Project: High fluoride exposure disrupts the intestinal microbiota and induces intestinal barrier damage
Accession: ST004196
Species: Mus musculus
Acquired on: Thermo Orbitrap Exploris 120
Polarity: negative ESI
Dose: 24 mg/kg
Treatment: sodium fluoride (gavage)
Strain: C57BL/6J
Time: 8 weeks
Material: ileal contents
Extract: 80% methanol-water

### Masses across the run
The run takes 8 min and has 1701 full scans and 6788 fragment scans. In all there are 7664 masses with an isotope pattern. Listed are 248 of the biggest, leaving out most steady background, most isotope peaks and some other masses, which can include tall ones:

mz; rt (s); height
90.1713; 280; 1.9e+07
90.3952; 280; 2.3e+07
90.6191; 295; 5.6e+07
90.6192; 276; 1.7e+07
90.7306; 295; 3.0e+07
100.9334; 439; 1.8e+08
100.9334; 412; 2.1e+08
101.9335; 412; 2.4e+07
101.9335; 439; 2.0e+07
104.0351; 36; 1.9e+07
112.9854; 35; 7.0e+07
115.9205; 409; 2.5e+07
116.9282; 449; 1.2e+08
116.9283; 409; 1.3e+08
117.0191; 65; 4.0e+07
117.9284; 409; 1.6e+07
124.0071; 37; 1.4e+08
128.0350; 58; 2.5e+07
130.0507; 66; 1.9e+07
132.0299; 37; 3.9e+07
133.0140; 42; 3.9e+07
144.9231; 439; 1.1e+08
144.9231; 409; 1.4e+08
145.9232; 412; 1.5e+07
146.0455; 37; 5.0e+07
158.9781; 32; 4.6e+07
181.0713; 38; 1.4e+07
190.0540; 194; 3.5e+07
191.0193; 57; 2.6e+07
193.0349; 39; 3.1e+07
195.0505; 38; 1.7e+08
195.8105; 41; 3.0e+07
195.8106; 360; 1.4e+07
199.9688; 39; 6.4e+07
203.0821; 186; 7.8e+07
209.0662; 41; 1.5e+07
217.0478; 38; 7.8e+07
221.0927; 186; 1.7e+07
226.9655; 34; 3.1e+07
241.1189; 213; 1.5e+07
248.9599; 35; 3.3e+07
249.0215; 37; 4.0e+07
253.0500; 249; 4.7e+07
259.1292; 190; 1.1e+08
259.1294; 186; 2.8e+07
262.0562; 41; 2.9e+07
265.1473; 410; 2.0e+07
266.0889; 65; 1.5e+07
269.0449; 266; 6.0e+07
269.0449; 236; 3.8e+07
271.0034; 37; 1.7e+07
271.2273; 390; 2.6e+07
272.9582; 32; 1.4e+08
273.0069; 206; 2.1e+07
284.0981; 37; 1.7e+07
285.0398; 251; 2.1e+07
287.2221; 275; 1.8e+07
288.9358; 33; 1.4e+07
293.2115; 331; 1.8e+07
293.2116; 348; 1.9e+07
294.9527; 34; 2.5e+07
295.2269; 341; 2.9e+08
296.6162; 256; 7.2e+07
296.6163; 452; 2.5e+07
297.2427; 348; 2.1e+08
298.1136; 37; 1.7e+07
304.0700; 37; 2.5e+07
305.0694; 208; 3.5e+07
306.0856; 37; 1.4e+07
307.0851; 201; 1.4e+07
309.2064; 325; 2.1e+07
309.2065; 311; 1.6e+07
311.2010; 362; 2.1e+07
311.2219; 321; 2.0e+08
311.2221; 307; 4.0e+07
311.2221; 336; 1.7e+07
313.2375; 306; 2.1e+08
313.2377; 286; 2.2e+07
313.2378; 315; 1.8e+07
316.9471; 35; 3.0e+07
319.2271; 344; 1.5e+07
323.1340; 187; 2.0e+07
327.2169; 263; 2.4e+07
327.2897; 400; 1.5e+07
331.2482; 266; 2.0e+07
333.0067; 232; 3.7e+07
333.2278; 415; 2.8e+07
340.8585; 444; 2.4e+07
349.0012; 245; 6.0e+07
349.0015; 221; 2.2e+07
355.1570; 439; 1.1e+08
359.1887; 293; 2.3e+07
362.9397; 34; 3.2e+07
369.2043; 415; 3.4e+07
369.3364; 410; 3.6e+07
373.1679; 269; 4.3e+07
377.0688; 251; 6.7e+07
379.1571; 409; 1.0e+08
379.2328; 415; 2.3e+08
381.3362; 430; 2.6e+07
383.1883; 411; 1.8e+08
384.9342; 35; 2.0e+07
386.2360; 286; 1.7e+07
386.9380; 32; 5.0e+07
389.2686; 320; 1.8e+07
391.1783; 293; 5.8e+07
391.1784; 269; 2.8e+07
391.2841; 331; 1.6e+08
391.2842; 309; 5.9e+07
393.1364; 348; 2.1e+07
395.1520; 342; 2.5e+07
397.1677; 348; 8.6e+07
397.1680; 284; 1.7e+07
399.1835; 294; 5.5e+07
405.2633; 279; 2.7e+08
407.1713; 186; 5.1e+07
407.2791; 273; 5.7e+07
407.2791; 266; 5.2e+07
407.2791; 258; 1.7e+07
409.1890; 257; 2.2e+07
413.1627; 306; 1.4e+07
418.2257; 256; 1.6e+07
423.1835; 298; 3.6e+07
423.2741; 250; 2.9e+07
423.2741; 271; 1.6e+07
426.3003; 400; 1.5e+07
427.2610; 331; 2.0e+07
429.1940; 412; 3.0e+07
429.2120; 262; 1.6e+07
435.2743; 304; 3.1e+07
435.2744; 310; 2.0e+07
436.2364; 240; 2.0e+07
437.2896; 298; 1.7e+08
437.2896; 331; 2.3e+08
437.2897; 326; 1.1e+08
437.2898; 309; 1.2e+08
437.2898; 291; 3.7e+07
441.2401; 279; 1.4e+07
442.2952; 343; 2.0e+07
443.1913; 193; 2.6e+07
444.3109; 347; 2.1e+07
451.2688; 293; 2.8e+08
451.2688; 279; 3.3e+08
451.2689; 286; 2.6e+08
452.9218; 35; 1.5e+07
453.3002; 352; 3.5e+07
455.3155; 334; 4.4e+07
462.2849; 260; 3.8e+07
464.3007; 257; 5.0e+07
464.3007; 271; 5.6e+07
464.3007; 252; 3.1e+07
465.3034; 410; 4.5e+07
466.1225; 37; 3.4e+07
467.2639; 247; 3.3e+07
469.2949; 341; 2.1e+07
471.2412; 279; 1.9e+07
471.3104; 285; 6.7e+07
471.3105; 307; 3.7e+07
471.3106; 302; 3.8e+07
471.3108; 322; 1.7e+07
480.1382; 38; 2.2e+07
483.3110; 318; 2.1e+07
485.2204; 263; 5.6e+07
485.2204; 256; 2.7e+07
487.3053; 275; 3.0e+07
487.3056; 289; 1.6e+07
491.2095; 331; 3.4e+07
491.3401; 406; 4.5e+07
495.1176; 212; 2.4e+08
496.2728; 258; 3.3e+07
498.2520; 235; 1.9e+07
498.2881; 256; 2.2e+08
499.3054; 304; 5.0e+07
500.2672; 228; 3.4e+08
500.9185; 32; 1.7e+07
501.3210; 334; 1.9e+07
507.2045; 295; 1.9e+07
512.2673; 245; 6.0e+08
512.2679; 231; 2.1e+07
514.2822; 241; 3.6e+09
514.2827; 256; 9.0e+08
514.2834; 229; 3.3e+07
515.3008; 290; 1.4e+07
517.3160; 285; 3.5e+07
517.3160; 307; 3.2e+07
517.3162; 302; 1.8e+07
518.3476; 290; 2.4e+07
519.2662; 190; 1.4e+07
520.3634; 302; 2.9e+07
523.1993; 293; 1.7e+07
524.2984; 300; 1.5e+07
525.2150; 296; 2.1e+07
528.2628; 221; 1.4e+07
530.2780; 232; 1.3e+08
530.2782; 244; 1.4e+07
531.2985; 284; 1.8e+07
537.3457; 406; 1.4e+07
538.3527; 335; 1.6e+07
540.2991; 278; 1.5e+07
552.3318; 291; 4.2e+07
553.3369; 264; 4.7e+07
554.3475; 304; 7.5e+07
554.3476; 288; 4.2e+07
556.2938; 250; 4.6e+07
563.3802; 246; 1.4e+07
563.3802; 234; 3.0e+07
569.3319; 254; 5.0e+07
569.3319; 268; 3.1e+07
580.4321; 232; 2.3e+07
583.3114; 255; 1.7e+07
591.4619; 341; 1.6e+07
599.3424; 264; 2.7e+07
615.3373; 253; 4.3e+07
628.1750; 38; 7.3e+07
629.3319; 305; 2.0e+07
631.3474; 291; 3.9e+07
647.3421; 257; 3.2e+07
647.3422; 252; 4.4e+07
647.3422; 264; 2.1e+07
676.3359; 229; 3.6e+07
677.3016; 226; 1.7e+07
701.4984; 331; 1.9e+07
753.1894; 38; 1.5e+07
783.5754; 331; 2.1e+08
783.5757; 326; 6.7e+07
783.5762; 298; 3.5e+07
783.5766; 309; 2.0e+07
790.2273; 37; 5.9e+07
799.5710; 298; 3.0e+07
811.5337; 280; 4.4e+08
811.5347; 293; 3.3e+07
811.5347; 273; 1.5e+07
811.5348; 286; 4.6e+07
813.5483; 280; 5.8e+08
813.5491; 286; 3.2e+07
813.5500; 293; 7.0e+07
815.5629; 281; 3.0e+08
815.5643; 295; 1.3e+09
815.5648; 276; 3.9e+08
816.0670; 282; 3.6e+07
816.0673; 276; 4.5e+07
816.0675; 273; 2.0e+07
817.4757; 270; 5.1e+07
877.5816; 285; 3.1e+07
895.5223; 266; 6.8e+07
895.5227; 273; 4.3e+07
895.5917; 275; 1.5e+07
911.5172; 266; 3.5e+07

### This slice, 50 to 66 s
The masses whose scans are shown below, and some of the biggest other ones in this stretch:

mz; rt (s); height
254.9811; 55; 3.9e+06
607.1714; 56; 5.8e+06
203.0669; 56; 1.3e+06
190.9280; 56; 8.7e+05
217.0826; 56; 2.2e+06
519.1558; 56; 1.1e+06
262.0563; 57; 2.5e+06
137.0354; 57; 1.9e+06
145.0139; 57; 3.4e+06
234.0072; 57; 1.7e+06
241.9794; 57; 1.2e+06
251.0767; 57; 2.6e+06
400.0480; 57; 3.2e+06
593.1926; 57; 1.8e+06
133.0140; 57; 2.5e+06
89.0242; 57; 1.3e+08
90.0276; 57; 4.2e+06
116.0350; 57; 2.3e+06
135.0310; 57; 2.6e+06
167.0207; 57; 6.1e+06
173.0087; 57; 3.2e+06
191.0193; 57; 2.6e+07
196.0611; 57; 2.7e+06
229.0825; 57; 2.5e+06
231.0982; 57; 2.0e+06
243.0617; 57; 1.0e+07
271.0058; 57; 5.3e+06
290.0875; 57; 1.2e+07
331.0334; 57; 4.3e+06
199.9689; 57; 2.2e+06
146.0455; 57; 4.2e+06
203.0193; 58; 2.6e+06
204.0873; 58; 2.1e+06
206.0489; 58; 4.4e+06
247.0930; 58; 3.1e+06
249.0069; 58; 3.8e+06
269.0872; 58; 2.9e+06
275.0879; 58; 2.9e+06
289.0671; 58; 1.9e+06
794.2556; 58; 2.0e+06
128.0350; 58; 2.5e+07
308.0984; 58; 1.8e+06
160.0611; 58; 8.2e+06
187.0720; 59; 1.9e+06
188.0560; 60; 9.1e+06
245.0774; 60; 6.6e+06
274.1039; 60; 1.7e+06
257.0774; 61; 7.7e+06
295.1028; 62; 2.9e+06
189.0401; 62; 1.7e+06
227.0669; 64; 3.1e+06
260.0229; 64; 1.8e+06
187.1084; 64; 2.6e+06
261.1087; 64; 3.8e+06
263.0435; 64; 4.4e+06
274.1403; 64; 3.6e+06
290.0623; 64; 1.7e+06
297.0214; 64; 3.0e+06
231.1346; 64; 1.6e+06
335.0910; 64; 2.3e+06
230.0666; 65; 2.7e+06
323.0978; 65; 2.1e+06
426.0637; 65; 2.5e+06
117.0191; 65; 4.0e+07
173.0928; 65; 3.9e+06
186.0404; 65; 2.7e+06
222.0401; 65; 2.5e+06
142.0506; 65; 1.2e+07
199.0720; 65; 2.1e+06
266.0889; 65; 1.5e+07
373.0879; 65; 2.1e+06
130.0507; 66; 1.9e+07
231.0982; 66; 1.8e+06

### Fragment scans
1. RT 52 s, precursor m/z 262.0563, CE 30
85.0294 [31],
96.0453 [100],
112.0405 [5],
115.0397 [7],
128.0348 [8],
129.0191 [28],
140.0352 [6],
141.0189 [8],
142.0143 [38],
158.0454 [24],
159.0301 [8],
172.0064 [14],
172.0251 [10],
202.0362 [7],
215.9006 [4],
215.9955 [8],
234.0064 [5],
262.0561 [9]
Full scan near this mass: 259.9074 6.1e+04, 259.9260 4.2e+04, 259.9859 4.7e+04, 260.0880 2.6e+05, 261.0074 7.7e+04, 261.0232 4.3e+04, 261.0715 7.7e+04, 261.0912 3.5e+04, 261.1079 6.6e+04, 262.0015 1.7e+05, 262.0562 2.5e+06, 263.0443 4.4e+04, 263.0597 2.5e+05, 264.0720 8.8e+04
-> C9H12NO8-; most likely C9H13NO8 as [M-H]-. No structure assigned.
Candidates for C9H13NO8 [M-H]-, with the chance of each:
Ascorbalamic acid, O=C(O)C1CC(O)(C2(O)OCC(O)C2O)C(=O)N1, p=0.27
O=C1NC(=O)C(C2OC(CO)C(O)C(O)C2O)O1, p=0.05
other, p=0.68
Fragment ions:
m/z 85.0294 C4H5O2- loss of C5H7NO6
m/z 96.0453 C5H6NO- loss of C4H6O7
m/z 112.0405 C5H6NO2- loss of C4H6O6
m/z 115.0397 C5H7O3- loss of C4H5NO5
m/z 128.0348 C5H6NO3- loss of C4H6O5
m/z 129.0191 C5H5O4- loss of C4H7NO4
m/z 140.0352 C6H6NO3- loss of C3H6O5
m/z 141.0189 C6H5O4- loss of C3H7NO4
m/z 142.0143 C5H4NO4- loss of C4H8O4
m/z 158.0454 C6H8NO4- loss of C3H4O4
m/z 159.0301 C6H7O5- loss of C3H5NO3
m/z 172.0251 C6H6NO5- loss of C3H6O3
m/z 202.0362 C7H8NO6- loss of C2H4O2
m/z 262.0561 C9H12NO8- (precursor)

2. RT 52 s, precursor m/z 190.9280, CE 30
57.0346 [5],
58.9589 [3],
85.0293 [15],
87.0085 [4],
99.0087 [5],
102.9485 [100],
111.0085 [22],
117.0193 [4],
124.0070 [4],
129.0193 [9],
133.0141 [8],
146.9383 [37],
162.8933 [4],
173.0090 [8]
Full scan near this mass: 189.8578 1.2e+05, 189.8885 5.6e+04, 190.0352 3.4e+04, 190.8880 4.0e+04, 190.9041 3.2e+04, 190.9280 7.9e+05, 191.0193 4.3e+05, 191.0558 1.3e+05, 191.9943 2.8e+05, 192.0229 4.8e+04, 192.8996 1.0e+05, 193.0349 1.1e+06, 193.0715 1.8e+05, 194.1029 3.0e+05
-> Reads as inorganic or metal-containing ion. A better scan would help confirm this.

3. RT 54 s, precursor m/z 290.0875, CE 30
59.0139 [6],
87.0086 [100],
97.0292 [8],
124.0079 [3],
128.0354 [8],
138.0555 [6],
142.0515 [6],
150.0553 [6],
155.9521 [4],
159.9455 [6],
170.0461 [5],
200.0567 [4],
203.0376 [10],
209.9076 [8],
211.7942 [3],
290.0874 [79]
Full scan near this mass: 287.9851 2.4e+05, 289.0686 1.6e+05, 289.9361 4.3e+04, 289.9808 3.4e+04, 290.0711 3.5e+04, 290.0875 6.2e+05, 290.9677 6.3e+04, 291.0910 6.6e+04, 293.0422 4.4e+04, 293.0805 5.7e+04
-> C11H16NO8-; most likely C11H17NO8 as [M-H]-. No structure assigned.
Candidates for C11H17NO8 [M-H]-, with the chance of each:
5-N-Acetyl-2-deoxy-2,3-didehydro-neuraminic acid, CC(=O)NC1C(O)C=C(C(=O)O)OC1C(O)C(O)CO, p=0.45
CC(=O)NC1C2CC(O)(OC1C(O)C(O)CO)C(=O)O2, p=0.18
C=C(OC1C(O)C(CO)OC(O)C1NC(C)=O)C(=O)O, p=0.06
CC(=O)NC(C1C=C(O)C(=O)O1)C(O)C(O)C(O)CO, p=0.03
CC(=O)NC1C(O)CC2(O)OC1C(C(O)CO)OC2=O, p=0.03
other, p=0.25
Fragment ions:
m/z 59.0139 C2H3O2-
m/z 87.0086 C3H3O3-
m/z 97.0292 C5H5O2- loss of C6H11NO6
m/z 128.0354 C5H6NO3- loss of C6H10O5
m/z 138.0555 C7H8NO2- loss of C4H8O6
m/z 142.0515 C6H8NO3- loss of C5H8O5
m/z 150.0553 C8H8NO2- loss of C3H8O6
m/z 170.0461 C7H8NO4- loss of C4H8O4
m/z 200.0567 C8H10NO5- loss of C3H6O3
m/z 290.0874 C11H16NO8- (precursor)

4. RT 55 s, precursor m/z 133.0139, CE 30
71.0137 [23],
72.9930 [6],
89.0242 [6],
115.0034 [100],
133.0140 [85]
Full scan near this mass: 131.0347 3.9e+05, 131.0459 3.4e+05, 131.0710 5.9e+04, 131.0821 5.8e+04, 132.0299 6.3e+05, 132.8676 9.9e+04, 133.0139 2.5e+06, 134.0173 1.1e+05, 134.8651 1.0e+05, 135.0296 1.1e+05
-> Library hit: Malic acid; C4H6O5; [M-H]-; O=C(O)CC(O)C(=O)O. Belongs to Organic acids and derivatives > Hydroxy acids and derivatives.
Fragment ions:
m/z 71.0137 C3H3O2- loss of CH2O3
m/z 72.9930 C2HO3- loss of C2H4O2
m/z 89.0242 C3H5O3- loss of CO2
m/z 115.0034 C4H3O4- loss of H2O
m/z 133.0140 C4H5O5- (precursor)

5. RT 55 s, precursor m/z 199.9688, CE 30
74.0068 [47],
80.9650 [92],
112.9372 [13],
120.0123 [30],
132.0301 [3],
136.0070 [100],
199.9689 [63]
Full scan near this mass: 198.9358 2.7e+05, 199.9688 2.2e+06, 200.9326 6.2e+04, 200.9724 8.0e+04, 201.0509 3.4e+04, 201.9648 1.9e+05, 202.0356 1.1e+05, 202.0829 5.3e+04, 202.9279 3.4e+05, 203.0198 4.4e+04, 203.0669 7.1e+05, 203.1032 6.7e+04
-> C3H7NO5S2, seen as [M-H]-. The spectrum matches Cysteine-S-sulfate, NC(CSS(=O)(=O)O)C(=O)O (MSI level 2).
Fragment ions:
m/z 74.0068 C2H4NS- loss of CH2O5S
m/z 80.9650 HO3S- loss of C3H5NO2S
m/z 112.9372 HO3S2- loss of C3H5NO2
m/z 120.0123 C3H6NO2S- loss of SO3
m/z 136.0070 C3H6NO3S- loss of O2S
m/z 199.9689 C3H6NO5S2- (precursor)

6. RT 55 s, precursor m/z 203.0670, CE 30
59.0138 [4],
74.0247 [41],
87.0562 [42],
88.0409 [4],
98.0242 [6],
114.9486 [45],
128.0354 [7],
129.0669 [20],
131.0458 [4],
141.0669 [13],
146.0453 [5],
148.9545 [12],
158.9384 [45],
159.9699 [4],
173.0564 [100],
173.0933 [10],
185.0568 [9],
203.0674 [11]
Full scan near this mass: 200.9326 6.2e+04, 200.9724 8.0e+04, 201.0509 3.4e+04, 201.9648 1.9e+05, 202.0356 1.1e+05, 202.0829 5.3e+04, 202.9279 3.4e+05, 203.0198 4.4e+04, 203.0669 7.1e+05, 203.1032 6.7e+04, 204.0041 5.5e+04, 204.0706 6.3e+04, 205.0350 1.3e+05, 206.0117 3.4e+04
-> C7H11N2O5-; most likely C7H12N2O5 as [M-H]-. No structure assigned. Likely class: Carboxylic acids and derivatives.
Candidates for C7H12N2O5 [M-H]-, with the chance of each:
2-[[(2S)-2-acetamido-3-hydroxypropanoyl]amino]acetic acid, CC(=O)NC(CO)C(=O)NCC(=O)O, p=0.53
2-[(2-acetamidoacetyl)amino]-3-hydroxypropanoic acid, CC(=O)NCC(=O)NC(CO)C(=O)O, p=0.04
other, p=0.43
Fragment ions:
m/z 59.0138 C2H3O2- loss of C5H8N2O3
m/z 74.0247 C2H4NO2- loss of C5H7NO3
m/z 87.0562 C3H7N2O- loss of C4H4O4
m/z 88.0409 C3H6NO2- loss of C4H5NO3
m/z 98.0242 C4H4NO2- loss of C3H7NO3
m/z 128.0354 C5H6NO3- loss of C2H5NO2
m/z 129.0669 C5H9N2O2- loss of C2H2O3
m/z 141.0669 C6H9N2O2- loss of CH2O3
m/z 146.0453 C5H8NO4- loss of C2H3NO
m/z 173.0564 C6H9N2O4- loss of CH2O
m/z 185.0568 C7H9N2O4- loss of H2O
m/z 203.0674 C7H11N2O5- (precursor)

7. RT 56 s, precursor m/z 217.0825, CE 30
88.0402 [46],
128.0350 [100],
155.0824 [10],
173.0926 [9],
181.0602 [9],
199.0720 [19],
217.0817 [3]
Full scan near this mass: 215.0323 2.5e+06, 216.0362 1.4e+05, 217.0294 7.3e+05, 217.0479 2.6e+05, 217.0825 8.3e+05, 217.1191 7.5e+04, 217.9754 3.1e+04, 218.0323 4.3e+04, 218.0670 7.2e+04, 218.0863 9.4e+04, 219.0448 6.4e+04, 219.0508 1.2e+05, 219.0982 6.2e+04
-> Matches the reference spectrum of Gamma-Glutamylalanine. Formula C8H14N2O5, ion [M-H]-, structure CC(NC(=O)CCC(N)C(=O)O)C(=O)O.
Fragment ions:
m/z 88.0402 C3H6NO2- loss of C5H7NO3
m/z 128.0350 C5H6NO3- loss of C3H7NO2
m/z 155.0824 C7H11N2O2- loss of CH2O3
m/z 199.0720 C8H11N2O4- loss of H2O
m/z 217.0817 C8H13N2O5- (precursor)

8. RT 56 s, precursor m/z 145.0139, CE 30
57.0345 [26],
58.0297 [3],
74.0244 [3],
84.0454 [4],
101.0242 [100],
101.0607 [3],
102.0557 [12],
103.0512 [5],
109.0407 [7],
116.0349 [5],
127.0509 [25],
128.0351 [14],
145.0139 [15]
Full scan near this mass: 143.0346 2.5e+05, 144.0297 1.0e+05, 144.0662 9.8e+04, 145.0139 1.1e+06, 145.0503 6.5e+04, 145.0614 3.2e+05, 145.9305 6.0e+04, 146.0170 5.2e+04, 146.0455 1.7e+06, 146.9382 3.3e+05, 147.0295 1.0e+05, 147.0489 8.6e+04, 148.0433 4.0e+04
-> Composition C5H5O5-; not identified further.
Fragment ions:
m/z 57.0345 C3H5O- loss of C2O4
m/z 101.0242 C4H5O3- loss of CO2
m/z 145.0139 C5H5O5- (precursor)

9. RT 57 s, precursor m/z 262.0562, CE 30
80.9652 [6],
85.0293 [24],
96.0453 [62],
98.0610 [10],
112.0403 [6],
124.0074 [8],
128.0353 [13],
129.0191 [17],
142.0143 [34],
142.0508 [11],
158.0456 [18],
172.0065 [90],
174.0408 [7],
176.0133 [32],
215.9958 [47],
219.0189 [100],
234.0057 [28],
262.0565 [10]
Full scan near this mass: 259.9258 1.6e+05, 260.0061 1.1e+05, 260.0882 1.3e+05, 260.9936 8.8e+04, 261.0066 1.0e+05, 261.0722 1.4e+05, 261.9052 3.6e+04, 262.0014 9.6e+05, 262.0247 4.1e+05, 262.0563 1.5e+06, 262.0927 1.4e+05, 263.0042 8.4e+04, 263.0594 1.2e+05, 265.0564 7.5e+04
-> Ion formula probably C9H12NO8-. Much of the strong signal is not assigned to this ion. The spectrum may be mixed.

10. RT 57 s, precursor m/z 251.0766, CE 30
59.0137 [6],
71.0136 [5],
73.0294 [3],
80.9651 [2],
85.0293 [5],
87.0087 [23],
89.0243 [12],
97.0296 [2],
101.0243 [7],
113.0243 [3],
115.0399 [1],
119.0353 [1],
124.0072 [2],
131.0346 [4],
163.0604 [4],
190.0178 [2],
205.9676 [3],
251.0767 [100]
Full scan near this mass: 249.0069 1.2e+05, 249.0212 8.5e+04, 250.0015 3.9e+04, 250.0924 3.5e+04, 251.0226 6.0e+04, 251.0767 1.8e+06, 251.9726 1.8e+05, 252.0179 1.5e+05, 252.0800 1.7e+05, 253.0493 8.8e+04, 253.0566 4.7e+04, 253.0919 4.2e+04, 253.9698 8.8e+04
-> Composition C9H15O8-; not identified further.
Fragment ions:
m/z 59.0137 C2H3O2- loss of C7H12O6
m/z 71.0136 C3H3O2- loss of C6H12O6
m/z 73.0294 C3H5O2- loss of C6H10O6
m/z 85.0293 C4H5O2- loss of C5H10O6
m/z 87.0087 C3H3O3- loss of C6H12O5
m/z 89.0243 C3H5O3- loss of C6H10O5
m/z 97.0296 C5H5O2- loss of C4H10O6
m/z 101.0243 C4H5O3- loss of C5H10O5
m/z 113.0243 C5H5O3- loss of C4H10O5
m/z 115.0399 C5H7O3- loss of C4H8O5
m/z 119.0353 C4H7O4- loss of C5H8O4
m/z 131.0346 C5H7O4- loss of C4H8O4
m/z 163.0604 C6H11O5- loss of C3H4O3
m/z 251.0767 C9H15O8- (precursor)

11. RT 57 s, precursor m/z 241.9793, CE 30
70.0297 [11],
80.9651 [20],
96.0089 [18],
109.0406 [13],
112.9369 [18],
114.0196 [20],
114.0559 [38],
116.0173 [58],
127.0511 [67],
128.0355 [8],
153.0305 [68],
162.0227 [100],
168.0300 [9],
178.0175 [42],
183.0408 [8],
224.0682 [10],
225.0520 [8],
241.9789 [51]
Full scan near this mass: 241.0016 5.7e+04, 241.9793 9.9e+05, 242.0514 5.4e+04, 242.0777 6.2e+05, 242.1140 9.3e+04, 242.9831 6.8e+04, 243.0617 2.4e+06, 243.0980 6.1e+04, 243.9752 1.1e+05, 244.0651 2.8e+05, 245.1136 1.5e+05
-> Ion formula probably C5H8NO6S2-.
Candidates for C5H9NO6S2 [M-H]-, with the chance of each:
2-(2-sulfosulfanylpropanoylamino)acetic acid, CC(SS(=O)(=O)O)C(=O)NCC(=O)O, p=0.11
CC(=O)NC(CSS(=O)(=O)O)C(=O)O (in silico), p=0.05
other, p=0.84
Fragment ions:
m/z 70.0297 C3H4NO- loss of C2H4O5S2
m/z 80.9651 HO3S- loss of C5H7NO3S
m/z 96.0089 C4H2NO2-
m/z 112.9369 HO3S2- loss of C5H7NO3
m/z 114.0196 C4H4NO3- loss of CH4O3S2
m/z 114.0559 C5H8NO2- loss of O4S2
m/z 116.0173 C4H6NOS- loss of CH2O5S
m/z 128.0355 C5H6NO3- loss of H2O3S2
m/z 162.0227 C5H8NO3S- loss of SO3
m/z 178.0175 C5H8NO4S- loss of O2S
m/z 241.9789 C5H8NO6S2- (precursor)

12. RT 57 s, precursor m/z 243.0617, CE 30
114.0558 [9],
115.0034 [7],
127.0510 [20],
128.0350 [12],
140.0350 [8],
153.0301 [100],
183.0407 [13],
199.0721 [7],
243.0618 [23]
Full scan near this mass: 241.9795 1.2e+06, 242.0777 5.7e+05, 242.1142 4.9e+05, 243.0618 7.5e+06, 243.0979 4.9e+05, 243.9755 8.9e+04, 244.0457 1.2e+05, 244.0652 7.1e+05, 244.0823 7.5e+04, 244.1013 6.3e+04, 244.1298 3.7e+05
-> Composition C9H11N2O6-; not identified further.
Fragment ions:
m/z 114.0558 C5H8NO2- loss of C4H3NO4
m/z 115.0034 C4H3O4- loss of C5H8N2O2
m/z 127.0510 C5H7N2O2- loss of C4H4O4
m/z 128.0350 C5H6NO3- loss of C4H5NO3
m/z 140.0350 C6H6NO3- loss of C3H5NO3
m/z 153.0301 C6H5N2O3- loss of C3H6O3
m/z 183.0407 C7H7N2O4- loss of C2H4O2
m/z 199.0721 C8H11N2O4- loss of CO2
m/z 243.0618 C9H11N2O6- (precursor)

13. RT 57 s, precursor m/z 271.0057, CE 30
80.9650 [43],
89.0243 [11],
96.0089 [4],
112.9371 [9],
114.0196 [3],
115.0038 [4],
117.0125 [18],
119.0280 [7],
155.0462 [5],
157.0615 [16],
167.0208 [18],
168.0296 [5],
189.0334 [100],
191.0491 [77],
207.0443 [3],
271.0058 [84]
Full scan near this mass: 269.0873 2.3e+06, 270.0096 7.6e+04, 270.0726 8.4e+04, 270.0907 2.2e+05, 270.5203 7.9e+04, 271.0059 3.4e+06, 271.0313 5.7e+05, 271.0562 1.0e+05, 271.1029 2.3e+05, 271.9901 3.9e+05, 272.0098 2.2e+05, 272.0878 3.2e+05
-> Composition C6H11N2O6S2-; not identified further. Likely class: Carboxylic acids and derivatives.
Fragment ions:
m/z 80.9650 HO3S- loss of C6H10N2O3S
m/z 89.0243 C3H5O3- loss of C3H6N2O3S2
m/z 112.9371 HO3S2- loss of C6H10N2O3
m/z 117.0125 C3H5N2OS- loss of C3H6O5S
m/z 119.0280 C3H7N2OS- loss of C3H4O5S
m/z 155.0462 C6H7N2O3-
m/z 157.0615 C6H9N2O3- loss of H2O3S2
m/z 167.0208 C5H11O2S2- loss of CN2O4
m/z 189.0334 C6H9N2O3S- loss of H2O3S
m/z 191.0491 C6H11N2O3S- loss of SO3
m/z 271.0058 C6H11N2O6S2- (precursor)

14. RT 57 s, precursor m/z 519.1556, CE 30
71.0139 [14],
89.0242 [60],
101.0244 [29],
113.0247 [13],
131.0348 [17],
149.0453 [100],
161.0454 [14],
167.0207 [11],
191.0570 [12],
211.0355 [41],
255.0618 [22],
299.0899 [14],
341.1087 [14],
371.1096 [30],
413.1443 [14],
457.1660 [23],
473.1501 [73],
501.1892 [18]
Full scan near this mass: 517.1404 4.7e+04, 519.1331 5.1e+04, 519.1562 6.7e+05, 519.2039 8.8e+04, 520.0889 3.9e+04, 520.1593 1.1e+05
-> Composition C18H31O17-; not identified further. Likely class: Organooxygen compounds.
Fragment ions:
m/z 71.0139 C3H3O2-
m/z 89.0242 C3H5O3-
m/z 101.0244 C4H5O3-
m/z 113.0247 C5H5O3-
m/z 131.0348 C5H7O4-
m/z 149.0453 C5H9O5-
m/z 161.0454 C6H9O5-
m/z 341.1087 C12H21O11- loss of C6H10O6
m/z 473.1501 C17H29O15- loss of CH2O2

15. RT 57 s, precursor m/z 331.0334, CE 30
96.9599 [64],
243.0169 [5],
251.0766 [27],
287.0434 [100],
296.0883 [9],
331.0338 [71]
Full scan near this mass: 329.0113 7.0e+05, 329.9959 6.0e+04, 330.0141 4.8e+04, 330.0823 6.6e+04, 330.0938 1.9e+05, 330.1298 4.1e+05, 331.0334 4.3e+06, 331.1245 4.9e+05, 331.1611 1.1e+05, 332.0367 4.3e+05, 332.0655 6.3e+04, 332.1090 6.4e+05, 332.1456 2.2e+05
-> Precursor loses CO2 to 287.0434, SO3 to 251.0766. Formula candidates: C9H15O11S- 0.48.

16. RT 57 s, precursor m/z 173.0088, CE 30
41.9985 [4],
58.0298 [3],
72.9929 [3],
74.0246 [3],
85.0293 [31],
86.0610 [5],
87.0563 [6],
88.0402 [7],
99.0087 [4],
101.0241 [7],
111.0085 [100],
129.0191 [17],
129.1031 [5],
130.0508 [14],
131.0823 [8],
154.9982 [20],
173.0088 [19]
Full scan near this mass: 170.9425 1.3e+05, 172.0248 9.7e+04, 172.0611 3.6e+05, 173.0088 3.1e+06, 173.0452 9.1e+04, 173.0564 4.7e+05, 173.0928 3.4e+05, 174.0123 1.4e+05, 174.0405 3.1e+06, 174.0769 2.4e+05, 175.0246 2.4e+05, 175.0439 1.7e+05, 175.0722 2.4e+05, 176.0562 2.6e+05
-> C6H5O6-; most likely C6H6O6 as [M-H]-. No structure assigned.
Candidates, with the chance of each:
3,4-dihydroxyhexa-2,4-dienedioic acid, O=C(O)C=C(O)C(O)=CC(=O)O as [M-H]-, p=0.06
Citric acid, O=C(O)CC(O)(CC(=O)O)C(=O)O as [M-H-H2O]-, p=0.04
other, p=0.90
Fragment ions:
m/z 85.0293 C4H5O2- loss of C2O4
m/z 101.0241 C4H5O3- loss of C2O3
m/z 111.0085 C5H3O3- loss of CH2O3
m/z 129.0191 C5H5O4- loss of CO2
m/z 173.0088 C6H5O6- (precursor)

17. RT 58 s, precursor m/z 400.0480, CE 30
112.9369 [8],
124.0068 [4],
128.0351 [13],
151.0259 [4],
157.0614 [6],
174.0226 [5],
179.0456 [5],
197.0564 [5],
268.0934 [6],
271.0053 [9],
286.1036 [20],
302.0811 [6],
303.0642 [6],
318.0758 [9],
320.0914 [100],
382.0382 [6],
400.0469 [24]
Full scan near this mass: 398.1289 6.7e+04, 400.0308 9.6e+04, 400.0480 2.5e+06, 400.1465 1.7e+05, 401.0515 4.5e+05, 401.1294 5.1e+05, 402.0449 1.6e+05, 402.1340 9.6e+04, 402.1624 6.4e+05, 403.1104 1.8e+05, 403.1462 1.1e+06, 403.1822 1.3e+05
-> Ion formula probably C9H21O13P2-. The selected precursor is its M+1 isotope peak.

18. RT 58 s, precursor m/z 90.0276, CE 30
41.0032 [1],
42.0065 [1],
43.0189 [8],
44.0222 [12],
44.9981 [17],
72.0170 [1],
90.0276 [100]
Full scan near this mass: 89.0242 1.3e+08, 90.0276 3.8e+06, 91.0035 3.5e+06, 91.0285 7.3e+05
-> Composition C3H5O3-; not identified further. The selected precursor is its M+1 isotope peak.

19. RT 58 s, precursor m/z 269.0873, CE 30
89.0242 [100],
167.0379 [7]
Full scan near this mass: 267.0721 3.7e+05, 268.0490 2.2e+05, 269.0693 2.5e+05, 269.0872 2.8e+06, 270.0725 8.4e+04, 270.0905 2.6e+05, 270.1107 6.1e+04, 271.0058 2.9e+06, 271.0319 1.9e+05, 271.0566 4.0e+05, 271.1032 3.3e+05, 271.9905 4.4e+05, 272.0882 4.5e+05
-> Composition C9H17O9-; not identified further.
Fragment ions:
m/z 89.0242 C3H5O3- loss of C6H12O6

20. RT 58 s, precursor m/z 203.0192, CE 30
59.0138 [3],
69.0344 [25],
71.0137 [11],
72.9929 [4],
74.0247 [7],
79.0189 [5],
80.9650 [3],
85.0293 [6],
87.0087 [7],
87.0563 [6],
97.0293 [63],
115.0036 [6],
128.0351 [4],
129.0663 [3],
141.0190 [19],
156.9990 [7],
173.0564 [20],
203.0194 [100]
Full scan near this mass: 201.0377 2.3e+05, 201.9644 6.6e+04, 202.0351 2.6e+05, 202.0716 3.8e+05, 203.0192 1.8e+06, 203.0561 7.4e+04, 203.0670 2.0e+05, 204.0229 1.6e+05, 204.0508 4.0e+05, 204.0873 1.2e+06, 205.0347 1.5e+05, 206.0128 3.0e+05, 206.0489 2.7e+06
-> Tentatively Daucic acid, O=C(O)C1=CC(O)C(O)C(C(=O)O)O1 (C7H8O7, [M-H]-).
Candidates for C7H8O7 [M-H]-, with the chance of each:
Daucic acid, O=C(O)C1=CC(O)C(O)C(C(=O)O)O1, p=0.59
O=C(O)CC(O)C1OC(=O)C(O)=C1O, p=0.04
other, p=0.37
Fragment ions:
m/z 59.0138 C2H3O2- loss of C5H4O5
m/z 69.0344 C4H5O- loss of C3H2O6
m/z 71.0137 C3H3O2- loss of C4H4O5
m/z 72.9929 C2HO3- loss of C5H6O4
m/z 79.0189 C5H3O- loss of C2H4O6
m/z 85.0293 C4H5O2- loss of C3H2O5
m/z 87.0087 C3H3O3- loss of C4H4O4
m/z 97.0293 C5H5O2- loss of C2H2O5
m/z 115.0036 C4H3O4- loss of C3H4O3
m/z 141.0190 C6H5O4- loss of CH2O3
m/z 203.0194 C7H7O7- (precursor)

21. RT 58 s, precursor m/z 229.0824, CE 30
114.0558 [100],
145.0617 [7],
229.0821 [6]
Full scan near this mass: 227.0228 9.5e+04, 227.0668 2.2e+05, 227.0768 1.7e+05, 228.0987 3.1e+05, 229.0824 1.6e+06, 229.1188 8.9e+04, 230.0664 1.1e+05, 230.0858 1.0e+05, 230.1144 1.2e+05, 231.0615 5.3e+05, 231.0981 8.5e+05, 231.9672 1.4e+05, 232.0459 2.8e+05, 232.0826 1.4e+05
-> C9H13N2O5-; most likely C9H14N2O5 as [M-H]-. No structure assigned.
Candidates for C9H14N2O5 [M-H]-, with the chance of each:
Aspartyl-proline, NC(CC(=O)O)C(=O)N1CCCC1C(=O)O, p=0.13
other, p=0.87
Fragment ions:
m/z 114.0558 C5H8NO2- loss of C4H5NO3
m/z 145.0617 C5H9N2O3- loss of C4H4O2
m/z 229.0821 C9H13N2O5- (precursor)

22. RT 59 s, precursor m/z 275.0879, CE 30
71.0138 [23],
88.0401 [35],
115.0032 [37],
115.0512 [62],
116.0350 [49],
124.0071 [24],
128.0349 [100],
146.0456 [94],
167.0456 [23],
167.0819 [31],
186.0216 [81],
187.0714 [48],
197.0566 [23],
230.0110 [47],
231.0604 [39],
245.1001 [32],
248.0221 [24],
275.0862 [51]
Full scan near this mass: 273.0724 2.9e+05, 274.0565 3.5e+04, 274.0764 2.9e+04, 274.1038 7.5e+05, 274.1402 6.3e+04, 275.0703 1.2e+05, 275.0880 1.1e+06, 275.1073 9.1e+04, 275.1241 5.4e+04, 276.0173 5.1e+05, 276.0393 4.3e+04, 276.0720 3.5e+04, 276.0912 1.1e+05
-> Elutes with scan 21, and the two masses fit one molecule, C9H14N2O5, as [M-H]- there and [M+HCOO]- here. Without that clue: Precursor loses C5H7NO3 to 146.0456. Fragments with one fitting formula: 167.0819 C8H11N2O2-, 146.0456 C5H8NO4-, 128.0349 C5H6NO3-, 116.0350 C4H6NO3-, 115.0512 C4H7N2O2-, 115.0032 C4H3O4-, 88.0401 C3H6NO2-, 71.0138 C3H3O2-.

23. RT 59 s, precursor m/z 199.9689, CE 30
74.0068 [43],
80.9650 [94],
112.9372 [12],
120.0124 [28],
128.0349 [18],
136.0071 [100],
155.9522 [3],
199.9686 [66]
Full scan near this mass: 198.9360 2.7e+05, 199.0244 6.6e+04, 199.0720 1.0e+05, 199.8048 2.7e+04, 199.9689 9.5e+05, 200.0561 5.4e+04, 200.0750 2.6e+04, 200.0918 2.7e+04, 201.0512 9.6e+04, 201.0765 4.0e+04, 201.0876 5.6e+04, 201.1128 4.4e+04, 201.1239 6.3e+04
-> [M-H]- of Cysteine-S-sulfate (C3H7NO5S2); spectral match. NC(CSS(=O)(=O)O)C(=O)O. Belongs to Organic acids and derivatives / Carboxylic acids and derivatives.
Fragment ions:
m/z 74.0068 C2H4NS- loss of CH2O5S
m/z 80.9650 HO3S- loss of C3H5NO2S
m/z 112.9372 HO3S2- loss of C3H5NO2
m/z 120.0124 C3H6NO2S- loss of SO3
m/z 136.0071 C3H6NO3S- loss of O2S
m/z 199.9686 C3H6NO5S2- (precursor)

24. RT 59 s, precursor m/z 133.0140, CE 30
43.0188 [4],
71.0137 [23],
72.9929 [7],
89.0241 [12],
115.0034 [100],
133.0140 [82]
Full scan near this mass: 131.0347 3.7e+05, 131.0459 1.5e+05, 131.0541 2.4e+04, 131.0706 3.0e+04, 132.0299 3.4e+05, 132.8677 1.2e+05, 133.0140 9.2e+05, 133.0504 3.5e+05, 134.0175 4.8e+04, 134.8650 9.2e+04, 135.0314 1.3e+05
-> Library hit: Malic acid; C4H6O5; [M-H]-; O=C(O)CC(O)C(=O)O. Compound class: Organic acids and derivatives / Hydroxy acids and derivatives.
Fragment ions:
m/z 43.0188 C2H3O- loss of C2H2O4
m/z 71.0137 C3H3O2- loss of CH2O3
m/z 72.9929 C2HO3- loss of C2H4O2
m/z 89.0241 C3H5O3- loss of CO2
m/z 115.0034 C4H3O4- loss of H2O
m/z 133.0140 C4H5O5- (precursor)

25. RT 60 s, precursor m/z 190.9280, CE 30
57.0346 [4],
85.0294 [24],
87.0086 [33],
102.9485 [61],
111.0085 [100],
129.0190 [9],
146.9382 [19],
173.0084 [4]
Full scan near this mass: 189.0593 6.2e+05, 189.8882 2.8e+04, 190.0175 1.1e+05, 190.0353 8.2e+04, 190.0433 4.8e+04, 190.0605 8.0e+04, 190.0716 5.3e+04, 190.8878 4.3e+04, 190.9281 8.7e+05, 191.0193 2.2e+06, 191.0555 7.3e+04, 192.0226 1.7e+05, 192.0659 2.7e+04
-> Reads as inorganic or metal-containing ion. The spectrum may be mixed.

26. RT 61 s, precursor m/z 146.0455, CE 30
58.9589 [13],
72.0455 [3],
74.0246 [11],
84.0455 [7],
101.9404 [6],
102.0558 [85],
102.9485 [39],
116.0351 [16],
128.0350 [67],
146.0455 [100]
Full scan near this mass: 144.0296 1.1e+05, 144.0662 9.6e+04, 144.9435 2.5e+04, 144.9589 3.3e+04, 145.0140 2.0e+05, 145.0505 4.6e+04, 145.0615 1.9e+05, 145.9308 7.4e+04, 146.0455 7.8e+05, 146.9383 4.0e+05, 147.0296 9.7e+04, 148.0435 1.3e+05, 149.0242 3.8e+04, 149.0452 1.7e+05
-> glutamic acid, NC(CCC(=O)O)C(=O)O; C5H9NO4, [M-H]-. No standard was run. Likely class: Carboxylic acids and derivatives.
Candidates for C5H9NO4 [M-H]-, with the chance of each:
glutamic acid, NC(CCC(=O)O)C(=O)O, p=0.90
other, p=0.10
Fragment ions:
m/z 74.0246 C2H4NO2- glycinate
m/z 84.0455 C4H6NO- loss of CH2O3
m/z 102.0558 C4H8NO2- loss of CO2
m/z 116.0351 C4H6NO3- loss of CH2O
m/z 128.0350 C5H6NO3- loss of H2O
m/z 146.0455 C5H8NO4- (precursor)

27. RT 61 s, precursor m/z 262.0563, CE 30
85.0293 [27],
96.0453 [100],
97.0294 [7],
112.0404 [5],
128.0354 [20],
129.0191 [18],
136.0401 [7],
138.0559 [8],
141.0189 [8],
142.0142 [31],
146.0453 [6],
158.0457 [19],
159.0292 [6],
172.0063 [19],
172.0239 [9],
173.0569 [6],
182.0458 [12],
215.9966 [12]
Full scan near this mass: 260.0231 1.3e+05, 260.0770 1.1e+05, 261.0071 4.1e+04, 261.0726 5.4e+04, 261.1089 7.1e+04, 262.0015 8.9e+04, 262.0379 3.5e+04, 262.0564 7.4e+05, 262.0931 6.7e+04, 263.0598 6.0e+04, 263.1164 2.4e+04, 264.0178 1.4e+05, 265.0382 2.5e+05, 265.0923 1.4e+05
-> Composition C9H12NO8-; not identified further.
Fragment ions:
m/z 85.0293 C4H5O2- loss of C5H7NO6
m/z 96.0453 C5H6NO- loss of C4H6O7
m/z 97.0294 C5H5O2- loss of C4H7NO6
m/z 112.0404 C5H6NO2- loss of C4H6O6
m/z 128.0354 C5H6NO3- loss of C4H6O5
m/z 129.0191 C5H5O4- loss of C4H7NO4
m/z 136.0401 C7H6NO2- loss of C2H6O6
m/z 138.0559 C7H8NO2- loss of C2H4O6
m/z 141.0189 C6H5O4- loss of C3H7NO4
m/z 142.0142 C5H4NO4- loss of C4H8O4
m/z 146.0453 C5H8NO4- loss of C4H4O4
m/z 158.0457 C6H8NO4- loss of C3H4O4
m/z 159.0292 C6H7O5- loss of C3H5NO3
m/z 172.0239 C6H6NO5- loss of C3H6O3
m/z 182.0458 C8H8NO4- loss of CH4O4

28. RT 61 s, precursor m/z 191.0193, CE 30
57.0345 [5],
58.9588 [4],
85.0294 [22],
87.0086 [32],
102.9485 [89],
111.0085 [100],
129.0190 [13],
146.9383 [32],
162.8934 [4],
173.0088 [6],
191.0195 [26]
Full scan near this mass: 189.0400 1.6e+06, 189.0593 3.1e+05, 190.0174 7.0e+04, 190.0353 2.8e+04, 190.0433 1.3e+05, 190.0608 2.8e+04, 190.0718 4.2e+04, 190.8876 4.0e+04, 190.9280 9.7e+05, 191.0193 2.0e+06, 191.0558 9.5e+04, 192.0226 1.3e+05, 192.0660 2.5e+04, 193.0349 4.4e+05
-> Level 2: Citric acid | C6H8O7 | [M-H]- | OC(=O)CC(O)(CC(=O)O)C(=O)O.
Fragment ions:
m/z 57.0345 C3H5O- loss of C3H2O6
m/z 85.0294 C4H5O2- loss of C2H2O5
m/z 87.0086 C3H3O3- loss of C3H4O4
m/z 111.0085 C5H3O3- loss of CH4O4
m/z 129.0190 C5H5O4- loss of CH2O3
m/z 173.0088 C6H5O6- loss of H2O
m/z 191.0195 C6H7O7- (precursor)

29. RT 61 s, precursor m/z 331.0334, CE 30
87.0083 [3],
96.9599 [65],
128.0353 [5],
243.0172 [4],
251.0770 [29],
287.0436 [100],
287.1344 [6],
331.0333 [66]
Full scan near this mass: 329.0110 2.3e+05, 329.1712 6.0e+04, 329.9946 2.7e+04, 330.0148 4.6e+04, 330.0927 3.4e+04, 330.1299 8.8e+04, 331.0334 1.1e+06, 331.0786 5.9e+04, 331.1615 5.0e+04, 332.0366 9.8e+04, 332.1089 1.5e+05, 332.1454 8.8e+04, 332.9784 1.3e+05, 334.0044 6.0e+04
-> Precursor loses CO2 to 287.0436, SO3 to 251.0770. Formula candidates: C9H15O11S- 0.55. The first would be C9H16O11S as [M-H]-. If C9H15O11S-: peaks explained: 287.0436 C8H15O9S-, 251.0770 C9H15O8-, 243.0172 C6H11O8S-, 96.9599 HO4S-.

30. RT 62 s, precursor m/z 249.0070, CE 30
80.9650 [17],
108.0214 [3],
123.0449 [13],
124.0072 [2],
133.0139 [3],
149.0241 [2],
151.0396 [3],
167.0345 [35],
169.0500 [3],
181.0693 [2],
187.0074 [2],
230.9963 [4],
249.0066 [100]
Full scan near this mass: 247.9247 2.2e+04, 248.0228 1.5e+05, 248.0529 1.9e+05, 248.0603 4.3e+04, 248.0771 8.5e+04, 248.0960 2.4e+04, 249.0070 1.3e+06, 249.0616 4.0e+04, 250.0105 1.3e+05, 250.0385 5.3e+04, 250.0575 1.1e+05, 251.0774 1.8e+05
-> Composition C8H9O7S-; not identified further.
Fragment ions:
m/z 80.9650 HO3S- loss of C8H8O4
m/z 123.0449 C7H7O2- loss of CH2O5S
m/z 133.0139 C4H5O5- loss of C4H4O2S
m/z 149.0241 C8H5O3-
m/z 151.0396 C8H7O3- loss of H2O4S
m/z 167.0345 C8H7O4- loss of H2O3S
m/z 169.0500 C8H9O4- loss of SO3
m/z 187.0074 C7H7O4S- loss of CH2O3
m/z 230.9963 C8H7O6S- loss of H2O
m/z 249.0066 C8H9O7S- (precursor)

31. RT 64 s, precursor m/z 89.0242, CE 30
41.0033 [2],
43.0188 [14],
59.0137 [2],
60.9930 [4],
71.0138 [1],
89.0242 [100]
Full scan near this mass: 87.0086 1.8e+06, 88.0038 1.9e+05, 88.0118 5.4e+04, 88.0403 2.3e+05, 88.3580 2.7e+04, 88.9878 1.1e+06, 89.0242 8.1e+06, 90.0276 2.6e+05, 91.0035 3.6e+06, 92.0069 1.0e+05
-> Composition C3H5O3-; not identified further. Possibly formed in the source.
Fragment ions:
m/z 41.0033 C2HO- loss of CH4O2
m/z 43.0188 C2H3O- loss of CH2O2
m/z 59.0137 C2H3O2- loss of CH2O
m/z 60.9930 CHO3- loss of C2H4
m/z 71.0138 C3H3O2- loss of H2O
m/z 89.0242 C3H5O3- (precursor)

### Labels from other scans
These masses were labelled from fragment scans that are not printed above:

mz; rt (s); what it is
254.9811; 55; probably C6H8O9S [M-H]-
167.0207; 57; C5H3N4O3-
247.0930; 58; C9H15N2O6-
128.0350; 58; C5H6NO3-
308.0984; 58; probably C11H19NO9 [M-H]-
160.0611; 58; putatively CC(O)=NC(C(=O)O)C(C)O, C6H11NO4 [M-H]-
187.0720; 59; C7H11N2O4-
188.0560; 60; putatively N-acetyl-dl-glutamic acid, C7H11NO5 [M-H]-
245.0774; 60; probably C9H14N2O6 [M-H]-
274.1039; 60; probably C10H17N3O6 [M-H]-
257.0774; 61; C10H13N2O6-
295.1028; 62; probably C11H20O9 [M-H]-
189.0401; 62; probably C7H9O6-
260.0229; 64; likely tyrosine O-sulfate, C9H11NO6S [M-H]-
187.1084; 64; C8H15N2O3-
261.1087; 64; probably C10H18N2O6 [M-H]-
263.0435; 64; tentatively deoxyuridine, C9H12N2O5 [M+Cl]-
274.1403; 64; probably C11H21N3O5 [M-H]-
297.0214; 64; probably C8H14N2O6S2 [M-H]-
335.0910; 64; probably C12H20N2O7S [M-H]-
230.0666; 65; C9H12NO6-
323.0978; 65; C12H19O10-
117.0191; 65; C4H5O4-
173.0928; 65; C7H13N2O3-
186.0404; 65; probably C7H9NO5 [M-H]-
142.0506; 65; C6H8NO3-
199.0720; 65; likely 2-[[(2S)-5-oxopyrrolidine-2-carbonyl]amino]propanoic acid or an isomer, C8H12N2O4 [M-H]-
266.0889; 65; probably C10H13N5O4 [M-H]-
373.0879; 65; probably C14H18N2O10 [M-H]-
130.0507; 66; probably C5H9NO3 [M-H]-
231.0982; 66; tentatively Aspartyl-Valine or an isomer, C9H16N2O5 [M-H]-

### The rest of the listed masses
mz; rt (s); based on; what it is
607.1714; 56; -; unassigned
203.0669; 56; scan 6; probably C7H12N2O5 [M-H]-
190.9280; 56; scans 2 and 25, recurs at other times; probably an inorganic or metal-containing ion (perhaps background, or a peak's tail)
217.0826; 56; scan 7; putatively Gamma-Glutamylalanine, C8H14N2O5 [M-H]-
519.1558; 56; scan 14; C18H31O17-
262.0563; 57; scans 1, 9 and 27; probably C9H13NO8 [M-H]-
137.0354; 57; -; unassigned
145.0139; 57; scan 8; C5H5O5-
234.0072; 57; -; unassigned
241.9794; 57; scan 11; tentatively C5H8NO6S2-
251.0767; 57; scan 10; C9H15O8-
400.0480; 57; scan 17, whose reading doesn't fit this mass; unassigned
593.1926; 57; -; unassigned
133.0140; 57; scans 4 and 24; putatively Malic acid, C4H6O5 [M-H]-
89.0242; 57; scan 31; C3H5O3-
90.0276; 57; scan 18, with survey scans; probably an isotope peak of 89.0242
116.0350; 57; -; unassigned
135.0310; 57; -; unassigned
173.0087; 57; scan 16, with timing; probably [M-H-H2O]- of the molecule that gives 191.0193 (putatively Citric acid)
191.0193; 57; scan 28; putatively Citric acid, C6H8O7 [M-H]-
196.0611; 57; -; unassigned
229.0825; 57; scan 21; probably C9H14N2O5 [M-H]-
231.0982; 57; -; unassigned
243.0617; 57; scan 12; C9H11N2O6-
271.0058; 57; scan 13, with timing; C6H11N2O6S2-, though it may just be [M-H+HCOONa]- of the molecule that gives 203.0193 (tentatively Daucic acid)
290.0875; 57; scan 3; probably C11H17NO8 [M-H]-
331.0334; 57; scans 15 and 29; unassigned
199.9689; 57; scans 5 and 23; putatively Cysteine-S-sulfate, C3H7NO5S2 [M-H]-
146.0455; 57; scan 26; glutamic acid, C5H9NO4 [M-H]-
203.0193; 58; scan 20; tentatively Daucic acid, C7H8O7 [M-H]-
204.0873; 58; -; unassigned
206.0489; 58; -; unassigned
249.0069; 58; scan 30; C8H9O7S-
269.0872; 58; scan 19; C9H17O9-
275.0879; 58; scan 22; unassigned
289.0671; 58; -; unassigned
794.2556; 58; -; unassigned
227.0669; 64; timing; probably [M-H]- of the molecule that gives 263.0435 (tentatively deoxyuridine)
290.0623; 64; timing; probably [M+NO3]- of the molecule that gives 263.0435 (tentatively deoxyuridine)
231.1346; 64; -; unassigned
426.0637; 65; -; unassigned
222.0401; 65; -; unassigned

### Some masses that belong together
- At 57 s, 2 masses probably come from one molecule, putatively Citric acid (C6H8O7): 191.0193 [M-H]- and 173.0087 [M-H-H2O]-.
- At 64 s, 3 masses probably come from one molecule, tentatively deoxyuridine (C9H12N2O5): 263.0435 [M+Cl]-, 227.0669 [M-H]- and 290.0623 [M+NO3]-.